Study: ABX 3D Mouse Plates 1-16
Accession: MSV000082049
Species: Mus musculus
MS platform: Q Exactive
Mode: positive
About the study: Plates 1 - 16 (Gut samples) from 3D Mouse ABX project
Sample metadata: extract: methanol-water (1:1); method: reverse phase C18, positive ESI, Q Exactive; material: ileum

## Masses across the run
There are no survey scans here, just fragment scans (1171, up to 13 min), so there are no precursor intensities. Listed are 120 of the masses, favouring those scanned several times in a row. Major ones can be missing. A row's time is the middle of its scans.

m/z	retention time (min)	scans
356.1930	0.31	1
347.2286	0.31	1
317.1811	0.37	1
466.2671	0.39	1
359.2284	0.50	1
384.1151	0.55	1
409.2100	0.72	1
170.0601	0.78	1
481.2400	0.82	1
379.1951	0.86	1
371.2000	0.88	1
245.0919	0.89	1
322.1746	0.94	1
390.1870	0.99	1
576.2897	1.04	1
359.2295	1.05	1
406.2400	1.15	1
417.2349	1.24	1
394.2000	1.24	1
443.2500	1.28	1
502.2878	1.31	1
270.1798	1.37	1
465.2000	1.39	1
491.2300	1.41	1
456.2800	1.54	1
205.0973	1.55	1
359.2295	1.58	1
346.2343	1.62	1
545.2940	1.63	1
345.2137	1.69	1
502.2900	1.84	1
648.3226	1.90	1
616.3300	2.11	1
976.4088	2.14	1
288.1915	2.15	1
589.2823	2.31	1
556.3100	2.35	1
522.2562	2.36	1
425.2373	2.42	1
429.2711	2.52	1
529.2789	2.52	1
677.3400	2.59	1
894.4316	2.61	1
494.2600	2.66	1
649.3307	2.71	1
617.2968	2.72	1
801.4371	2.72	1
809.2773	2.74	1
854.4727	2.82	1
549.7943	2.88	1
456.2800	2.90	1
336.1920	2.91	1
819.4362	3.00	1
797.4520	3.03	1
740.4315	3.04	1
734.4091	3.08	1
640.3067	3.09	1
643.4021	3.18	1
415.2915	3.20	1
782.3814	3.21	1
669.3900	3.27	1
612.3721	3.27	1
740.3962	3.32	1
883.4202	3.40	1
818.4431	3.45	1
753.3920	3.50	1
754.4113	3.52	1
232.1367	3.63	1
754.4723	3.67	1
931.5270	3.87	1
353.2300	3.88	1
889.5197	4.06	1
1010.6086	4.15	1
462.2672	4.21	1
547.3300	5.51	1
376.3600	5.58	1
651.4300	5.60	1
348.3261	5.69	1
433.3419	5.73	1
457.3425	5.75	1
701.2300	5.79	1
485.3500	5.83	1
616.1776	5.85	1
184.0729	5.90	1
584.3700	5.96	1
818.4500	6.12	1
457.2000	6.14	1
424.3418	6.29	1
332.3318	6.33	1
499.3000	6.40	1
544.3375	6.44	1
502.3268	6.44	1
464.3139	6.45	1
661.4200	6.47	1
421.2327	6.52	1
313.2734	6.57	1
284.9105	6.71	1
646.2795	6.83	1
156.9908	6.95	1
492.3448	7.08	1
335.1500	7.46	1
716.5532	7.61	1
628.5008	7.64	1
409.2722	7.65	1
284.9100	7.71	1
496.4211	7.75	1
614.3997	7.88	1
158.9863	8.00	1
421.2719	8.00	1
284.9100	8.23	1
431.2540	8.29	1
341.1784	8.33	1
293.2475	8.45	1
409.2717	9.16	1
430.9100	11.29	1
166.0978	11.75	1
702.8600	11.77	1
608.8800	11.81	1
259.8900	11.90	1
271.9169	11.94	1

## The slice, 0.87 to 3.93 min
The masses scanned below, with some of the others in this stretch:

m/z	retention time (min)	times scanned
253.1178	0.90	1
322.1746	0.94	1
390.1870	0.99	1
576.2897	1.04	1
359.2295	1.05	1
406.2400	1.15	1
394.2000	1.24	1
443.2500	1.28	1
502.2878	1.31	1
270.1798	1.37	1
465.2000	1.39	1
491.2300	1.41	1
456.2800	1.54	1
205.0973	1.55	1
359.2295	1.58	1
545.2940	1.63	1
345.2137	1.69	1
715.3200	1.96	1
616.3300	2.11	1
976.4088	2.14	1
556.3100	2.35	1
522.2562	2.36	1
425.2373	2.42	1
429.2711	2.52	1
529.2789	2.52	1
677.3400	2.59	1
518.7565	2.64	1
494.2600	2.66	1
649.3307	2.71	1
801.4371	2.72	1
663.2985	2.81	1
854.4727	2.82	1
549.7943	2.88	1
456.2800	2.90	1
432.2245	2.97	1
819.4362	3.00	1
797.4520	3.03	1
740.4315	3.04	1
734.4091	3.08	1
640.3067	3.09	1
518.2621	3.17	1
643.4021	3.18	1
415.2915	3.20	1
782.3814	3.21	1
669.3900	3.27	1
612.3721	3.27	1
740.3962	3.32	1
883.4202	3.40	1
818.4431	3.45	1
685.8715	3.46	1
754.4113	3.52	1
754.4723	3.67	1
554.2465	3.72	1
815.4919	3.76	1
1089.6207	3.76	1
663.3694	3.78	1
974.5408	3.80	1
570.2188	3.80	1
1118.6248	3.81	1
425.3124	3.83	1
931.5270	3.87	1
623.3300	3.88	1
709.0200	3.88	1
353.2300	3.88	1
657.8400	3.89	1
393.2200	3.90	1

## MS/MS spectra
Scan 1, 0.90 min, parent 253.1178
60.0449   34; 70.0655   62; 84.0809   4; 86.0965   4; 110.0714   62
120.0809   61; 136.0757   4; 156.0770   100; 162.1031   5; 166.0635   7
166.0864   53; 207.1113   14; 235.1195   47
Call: Fragment formulas: 166.0864 C9H12NO2+, 120.0809 C8H10N+, 70.0655 C4H8N+. [M+H]+ of C12H16N2O4; probably Ser-phe, NC(CO)C(=O)NC(Cc1ccccc1)C(=O)O or a near isomer.

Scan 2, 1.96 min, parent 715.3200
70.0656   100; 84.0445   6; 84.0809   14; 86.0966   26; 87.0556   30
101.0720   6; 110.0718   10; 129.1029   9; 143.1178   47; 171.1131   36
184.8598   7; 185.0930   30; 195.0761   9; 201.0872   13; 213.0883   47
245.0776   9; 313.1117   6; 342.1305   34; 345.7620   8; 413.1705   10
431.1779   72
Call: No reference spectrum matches. No confident formula. Small ions: 171.1131 C8H15N2O2+, 143.1178 C7H15N2O+, 87.0556 C3H7N2O+, 86.0966 C5H12N+, 70.0656 C4H8N+.

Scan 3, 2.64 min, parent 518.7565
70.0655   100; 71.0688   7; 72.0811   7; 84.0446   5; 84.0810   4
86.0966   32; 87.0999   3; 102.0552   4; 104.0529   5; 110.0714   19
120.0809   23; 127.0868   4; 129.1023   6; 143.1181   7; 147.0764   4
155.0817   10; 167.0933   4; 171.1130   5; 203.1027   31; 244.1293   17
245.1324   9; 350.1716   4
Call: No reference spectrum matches. No confident formula. Small ions: 155.0817 C7H11N2O2+, 120.0809 C8H10N+, 110.0714 C5H8N3+, 86.0966 C5H12N+, 70.0655 C4H8N+.

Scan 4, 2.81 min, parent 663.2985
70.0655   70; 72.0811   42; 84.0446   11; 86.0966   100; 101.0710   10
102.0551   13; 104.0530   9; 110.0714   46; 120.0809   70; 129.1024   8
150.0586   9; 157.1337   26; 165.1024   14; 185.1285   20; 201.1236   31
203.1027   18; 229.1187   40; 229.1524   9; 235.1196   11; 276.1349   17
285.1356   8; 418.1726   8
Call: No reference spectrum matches. Formula candidates: C30H43N6O11+, score 0.09. Small ions: 120.0809 C8H10N+, 110.0714 C5H8N3+, 86.0966 C5H12N+, 72.0811 C4H10N+, 70.0655 C4H8N+.

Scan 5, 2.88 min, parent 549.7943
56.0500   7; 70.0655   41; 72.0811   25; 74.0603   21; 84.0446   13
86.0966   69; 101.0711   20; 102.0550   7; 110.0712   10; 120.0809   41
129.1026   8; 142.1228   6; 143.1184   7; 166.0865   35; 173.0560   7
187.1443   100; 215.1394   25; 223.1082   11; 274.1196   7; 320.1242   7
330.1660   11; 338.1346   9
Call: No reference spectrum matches. No confident formula. Small ions: 120.0809 C8H10N+, 86.0966 C5H12N+, 74.0603 C3H8NO+, 72.0811 C4H10N+, 70.0655 C4H8N+.

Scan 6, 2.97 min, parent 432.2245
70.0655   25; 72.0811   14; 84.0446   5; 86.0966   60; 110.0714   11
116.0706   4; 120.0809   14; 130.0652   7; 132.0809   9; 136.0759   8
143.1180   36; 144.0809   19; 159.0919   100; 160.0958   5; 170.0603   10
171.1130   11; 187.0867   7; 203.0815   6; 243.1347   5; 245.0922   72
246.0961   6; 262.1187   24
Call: Assigned product ions: 262.1187 C13H16N3O3+, 245.0922 C13H13N2O3+, 159.0919 C10H11N2+, 143.1180 C7H15N2O+, 86.0966 C5H12N+, 70.0655 C4H8N+. Ion C21H30N5O5+, likely [M+H]+ of C21H29N5O5; structure open. Class: Polypeptides.

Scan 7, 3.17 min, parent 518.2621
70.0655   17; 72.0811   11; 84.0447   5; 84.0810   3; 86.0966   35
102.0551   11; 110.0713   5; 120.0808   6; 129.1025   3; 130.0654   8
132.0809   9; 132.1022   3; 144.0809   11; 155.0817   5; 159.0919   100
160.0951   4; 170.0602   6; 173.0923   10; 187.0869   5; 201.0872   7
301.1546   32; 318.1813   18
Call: Ion formula probably C25H36N5O7+. This ion alone may not settle the call.

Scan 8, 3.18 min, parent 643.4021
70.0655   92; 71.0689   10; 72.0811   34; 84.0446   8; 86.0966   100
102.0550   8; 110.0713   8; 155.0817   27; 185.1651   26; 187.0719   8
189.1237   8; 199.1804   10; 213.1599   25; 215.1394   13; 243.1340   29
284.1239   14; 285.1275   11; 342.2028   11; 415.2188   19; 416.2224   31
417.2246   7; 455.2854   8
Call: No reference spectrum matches. Formula candidates: C30H55N6O9+, score 0.23. Small ions: 155.0817 C7H11N2O2+, 86.0966 C5H12N+, 84.0446 C4H6NO+, 72.0811 C4H10N+, 70.0655 C4H8N+.

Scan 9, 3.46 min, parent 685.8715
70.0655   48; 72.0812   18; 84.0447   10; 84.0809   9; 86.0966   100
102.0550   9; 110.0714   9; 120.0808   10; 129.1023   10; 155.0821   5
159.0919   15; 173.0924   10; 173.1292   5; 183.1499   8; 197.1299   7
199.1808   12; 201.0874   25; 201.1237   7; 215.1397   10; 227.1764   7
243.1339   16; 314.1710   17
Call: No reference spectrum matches. No confident formula. Small ions: 173.0924 C7H13N2O3+, 159.0919 C10H11N2+, 86.0966 C5H12N+, 72.0812 C4H10N+, 70.0655 C4H8N+.

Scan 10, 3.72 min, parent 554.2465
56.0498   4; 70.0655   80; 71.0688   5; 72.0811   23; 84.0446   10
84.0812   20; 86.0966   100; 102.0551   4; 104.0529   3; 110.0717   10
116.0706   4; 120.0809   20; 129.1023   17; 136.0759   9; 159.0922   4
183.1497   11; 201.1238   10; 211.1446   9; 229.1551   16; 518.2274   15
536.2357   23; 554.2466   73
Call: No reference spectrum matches. Formula candidates: C27H37N3NaO8+, score 0.30. Neutral losses: H2O to 536.2357, 2 H2O to 518.2274. Small ions: 120.0809 C8H10N+, 86.0966 C5H12N+, 84.0812 C5H10N+, 72.0811 C4H10N+, 70.0655 C4H8N+.

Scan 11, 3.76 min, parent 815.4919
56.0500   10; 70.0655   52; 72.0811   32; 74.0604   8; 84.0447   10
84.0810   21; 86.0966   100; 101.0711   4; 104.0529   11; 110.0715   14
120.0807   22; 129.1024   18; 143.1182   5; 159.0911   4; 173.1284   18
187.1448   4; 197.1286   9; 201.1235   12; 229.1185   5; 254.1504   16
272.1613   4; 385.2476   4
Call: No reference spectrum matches. No confident formula. Small ions: 120.0807 C8H10N+, 86.0966 C5H12N+, 84.0810 C5H10N+, 72.0811 C4H10N+, 70.0655 C4H8N+.

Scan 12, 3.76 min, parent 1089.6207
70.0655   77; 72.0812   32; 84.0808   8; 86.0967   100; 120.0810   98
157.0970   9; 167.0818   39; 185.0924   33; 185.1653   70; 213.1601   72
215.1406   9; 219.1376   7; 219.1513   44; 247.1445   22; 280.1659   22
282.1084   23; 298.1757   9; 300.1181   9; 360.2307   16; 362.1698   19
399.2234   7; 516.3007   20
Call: Peaks explained: 120.0810 C8H10N+, 86.0967 C5H12N+, 70.0655 C4H8N+. Ion formula probably C52H85N10O15+.

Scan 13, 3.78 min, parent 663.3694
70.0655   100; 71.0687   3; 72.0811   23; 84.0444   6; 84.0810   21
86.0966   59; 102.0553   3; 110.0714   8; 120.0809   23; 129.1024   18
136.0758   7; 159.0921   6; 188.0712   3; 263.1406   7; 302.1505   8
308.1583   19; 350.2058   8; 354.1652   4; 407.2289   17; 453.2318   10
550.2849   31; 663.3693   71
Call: Ion formula probably C30H52N6NaO9+. This ion alone may not settle the call.

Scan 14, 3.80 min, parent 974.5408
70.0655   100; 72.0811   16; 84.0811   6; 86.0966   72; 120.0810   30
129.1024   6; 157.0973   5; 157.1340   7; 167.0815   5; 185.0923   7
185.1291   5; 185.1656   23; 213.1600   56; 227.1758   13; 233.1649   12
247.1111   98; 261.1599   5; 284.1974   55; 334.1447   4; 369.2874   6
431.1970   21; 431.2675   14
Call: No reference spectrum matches. No confident formula. Small ions: 157.1340 C8H17N2O+, 120.0810 C8H10N+, 86.0966 C5H12N+, 72.0811 C4H10N+, 70.0655 C4H8N+.

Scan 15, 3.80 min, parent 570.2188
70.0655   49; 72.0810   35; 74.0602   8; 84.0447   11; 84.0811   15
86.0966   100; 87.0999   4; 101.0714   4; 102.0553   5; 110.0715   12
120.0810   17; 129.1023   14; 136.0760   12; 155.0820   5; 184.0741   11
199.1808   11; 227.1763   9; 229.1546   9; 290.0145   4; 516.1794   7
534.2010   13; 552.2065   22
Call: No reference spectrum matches. Formula candidates: C27H32N5O9+, score 0.18; C25H37N3O10P+, score 0.08. Small ions: 120.0810 C8H10N+, 86.0966 C5H12N+, 84.0811 C5H10N+, 72.0810 C4H10N+, 70.0655 C4H8N+.

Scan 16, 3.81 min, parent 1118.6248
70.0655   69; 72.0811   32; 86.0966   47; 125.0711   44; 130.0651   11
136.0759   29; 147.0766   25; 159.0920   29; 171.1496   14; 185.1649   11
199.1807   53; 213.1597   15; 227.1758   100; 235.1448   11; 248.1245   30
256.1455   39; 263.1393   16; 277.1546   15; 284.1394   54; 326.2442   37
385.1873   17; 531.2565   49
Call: Assigned ions: 284.1394 C16H18N3O2+, 227.1758 C12H23N2O2+, 199.1807 C11H23N2O+, 125.0711 C6H9N2O+, 86.0966 C5H12N+, 70.0655 C4H8N+. Ion formula probably C56H84N11O13+. Class: Polypeptides.

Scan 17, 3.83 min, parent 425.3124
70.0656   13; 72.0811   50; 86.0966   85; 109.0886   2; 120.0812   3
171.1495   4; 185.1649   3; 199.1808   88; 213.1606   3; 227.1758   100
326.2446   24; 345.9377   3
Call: Assigned ions: 227.1758 C12H23N2O2+, 199.1808 C11H23N2O+, 86.0966 C5H12N+, 72.0811 C4H10N+. Ion formula probably C22H41N4O4+.

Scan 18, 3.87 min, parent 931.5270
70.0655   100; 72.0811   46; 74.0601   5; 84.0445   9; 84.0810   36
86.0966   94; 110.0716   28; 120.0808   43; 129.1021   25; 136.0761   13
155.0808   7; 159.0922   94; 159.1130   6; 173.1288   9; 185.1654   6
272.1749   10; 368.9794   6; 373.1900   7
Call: Ion formula probably C44H71N10O12+. This scan alone may not settle the call.
Chance of each structure for C44H70N10O12 [M+H]+:
  CC(C)CC(NC(=O)C(CC(C)C)NC(=O)C(CO)NC(=O)CNC(=O)CNC(=O)C(CC(C)C)NC(=O)C(Cc1c[nH]c2ccccc12)NC(=O)C(NC(=O)C(N)CO)C(C)C)C(=O)O 0.12
  not listed 0.88

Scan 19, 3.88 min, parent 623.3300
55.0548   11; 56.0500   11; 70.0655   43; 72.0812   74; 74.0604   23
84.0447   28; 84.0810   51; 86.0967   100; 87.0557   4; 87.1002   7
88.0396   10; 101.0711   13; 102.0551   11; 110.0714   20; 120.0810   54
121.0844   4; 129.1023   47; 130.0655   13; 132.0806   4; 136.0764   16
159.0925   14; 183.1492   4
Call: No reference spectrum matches. No confident formula. Small ions: 120.0810 C8H10N+, 86.0967 C5H12N+, 84.0810 C5H10N+, 72.0812 C4H10N+, 70.0655 C4H8N+.

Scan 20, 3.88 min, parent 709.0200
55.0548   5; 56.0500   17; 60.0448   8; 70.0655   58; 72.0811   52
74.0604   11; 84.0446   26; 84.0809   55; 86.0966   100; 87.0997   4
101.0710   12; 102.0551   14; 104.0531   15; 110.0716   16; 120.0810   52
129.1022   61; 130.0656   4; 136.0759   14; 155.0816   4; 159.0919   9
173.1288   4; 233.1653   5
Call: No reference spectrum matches. No confident formula. Small ions: 120.0810 C8H10N+, 86.0966 C5H12N+, 84.0809 C5H10N+, 72.0811 C4H10N+, 70.0655 C4H8N+.

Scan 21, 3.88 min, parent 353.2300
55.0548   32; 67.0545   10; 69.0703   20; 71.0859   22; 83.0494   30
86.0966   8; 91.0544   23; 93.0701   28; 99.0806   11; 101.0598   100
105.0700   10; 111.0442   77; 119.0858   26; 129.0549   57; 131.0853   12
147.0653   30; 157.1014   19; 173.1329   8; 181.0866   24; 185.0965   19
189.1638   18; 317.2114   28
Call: Tentatively PGI2, CCCCCC(O)C=CC1C(O)CC2OC(=CCCCC(=O)O)CC21 or a related isomer (C20H32O5, [M+H]+).

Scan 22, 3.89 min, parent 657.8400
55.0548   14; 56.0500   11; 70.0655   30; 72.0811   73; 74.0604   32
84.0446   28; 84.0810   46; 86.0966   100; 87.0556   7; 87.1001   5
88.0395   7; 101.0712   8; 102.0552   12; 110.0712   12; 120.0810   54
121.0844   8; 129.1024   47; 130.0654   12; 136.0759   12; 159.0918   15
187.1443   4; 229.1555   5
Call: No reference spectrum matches. No confident formula. Small ions: 120.0810 C8H10N+, 86.0966 C5H12N+, 84.0810 C5H10N+, 74.0604 C3H8NO+, 72.0811 C4H10N+.

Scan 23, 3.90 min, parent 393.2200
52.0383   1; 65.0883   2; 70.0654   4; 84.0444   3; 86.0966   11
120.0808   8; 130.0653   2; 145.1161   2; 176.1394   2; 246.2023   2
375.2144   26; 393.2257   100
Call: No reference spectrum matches. No confident formula. Small ions: 130.0653 C9H8N+, 120.0808 C8H10N+, 86.0966 C5H12N+, 84.0444 C4H6NO+, 70.0654 C4H8N+.

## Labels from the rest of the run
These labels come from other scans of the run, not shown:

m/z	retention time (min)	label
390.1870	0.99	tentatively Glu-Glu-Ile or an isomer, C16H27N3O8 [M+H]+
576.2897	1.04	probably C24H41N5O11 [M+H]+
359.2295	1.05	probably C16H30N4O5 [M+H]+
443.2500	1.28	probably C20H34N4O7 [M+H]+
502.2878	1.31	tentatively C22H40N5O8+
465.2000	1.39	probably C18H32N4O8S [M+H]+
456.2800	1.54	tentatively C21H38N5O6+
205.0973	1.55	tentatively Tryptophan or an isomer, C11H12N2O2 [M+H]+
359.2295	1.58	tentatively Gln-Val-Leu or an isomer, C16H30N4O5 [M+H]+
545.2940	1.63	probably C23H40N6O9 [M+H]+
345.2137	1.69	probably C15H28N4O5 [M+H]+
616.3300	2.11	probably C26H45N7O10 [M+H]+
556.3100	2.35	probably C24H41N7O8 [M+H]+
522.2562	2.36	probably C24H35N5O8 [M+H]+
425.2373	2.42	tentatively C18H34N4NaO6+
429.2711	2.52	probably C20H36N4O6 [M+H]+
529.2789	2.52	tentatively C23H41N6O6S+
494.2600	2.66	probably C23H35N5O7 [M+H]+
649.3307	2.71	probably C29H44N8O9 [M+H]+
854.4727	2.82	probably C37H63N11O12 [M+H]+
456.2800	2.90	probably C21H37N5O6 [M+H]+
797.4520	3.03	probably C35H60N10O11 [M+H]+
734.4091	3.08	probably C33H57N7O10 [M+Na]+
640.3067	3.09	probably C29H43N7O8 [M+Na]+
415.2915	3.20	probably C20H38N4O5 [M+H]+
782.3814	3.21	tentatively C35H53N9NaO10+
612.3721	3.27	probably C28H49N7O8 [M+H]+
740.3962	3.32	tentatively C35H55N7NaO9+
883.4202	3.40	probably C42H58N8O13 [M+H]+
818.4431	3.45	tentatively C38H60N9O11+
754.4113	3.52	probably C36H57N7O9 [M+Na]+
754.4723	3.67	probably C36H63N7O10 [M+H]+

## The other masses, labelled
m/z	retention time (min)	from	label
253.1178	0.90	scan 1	likely Ser-phe or an isomer, C12H16N2O4 [M+H]+
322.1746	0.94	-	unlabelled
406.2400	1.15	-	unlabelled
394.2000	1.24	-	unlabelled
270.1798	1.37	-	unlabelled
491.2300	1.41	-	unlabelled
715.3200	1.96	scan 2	unlabelled
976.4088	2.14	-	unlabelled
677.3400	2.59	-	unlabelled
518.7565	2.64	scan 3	unlabelled
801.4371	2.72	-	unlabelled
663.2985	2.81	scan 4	unlabelled
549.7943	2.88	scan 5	unlabelled
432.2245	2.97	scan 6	probably C21H29N5O5 [M+H]+
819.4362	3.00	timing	probably [M+Na]+ of the molecule that gives 797.4520 (C35H60N10O11)
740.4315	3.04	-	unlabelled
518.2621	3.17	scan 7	tentatively C25H36N5O7+
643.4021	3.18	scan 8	unlabelled
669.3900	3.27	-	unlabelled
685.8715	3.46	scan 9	unlabelled
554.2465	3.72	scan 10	unlabelled
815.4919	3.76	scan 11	unlabelled
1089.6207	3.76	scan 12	tentatively C52H85N10O15+
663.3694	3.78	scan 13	tentatively C30H52N6NaO9+
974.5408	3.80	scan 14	unlabelled
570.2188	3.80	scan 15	unlabelled
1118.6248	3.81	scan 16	tentatively C56H84N11O13+
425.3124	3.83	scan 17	tentatively C22H41N4O4+
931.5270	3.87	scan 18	tentatively C44H71N10O12+
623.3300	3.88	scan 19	unlabelled
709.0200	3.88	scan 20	unlabelled
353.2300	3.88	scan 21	tentatively PGI2 or an isomer, C20H32O5 [M+H]+
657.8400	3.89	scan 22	unlabelled
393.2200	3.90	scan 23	unlabelled

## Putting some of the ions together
- At 3.03 min, 2 masses probably come from one molecule, C35H60N10O11: 797.4520 [M+H]+ and 819.4362 [M+Na]+.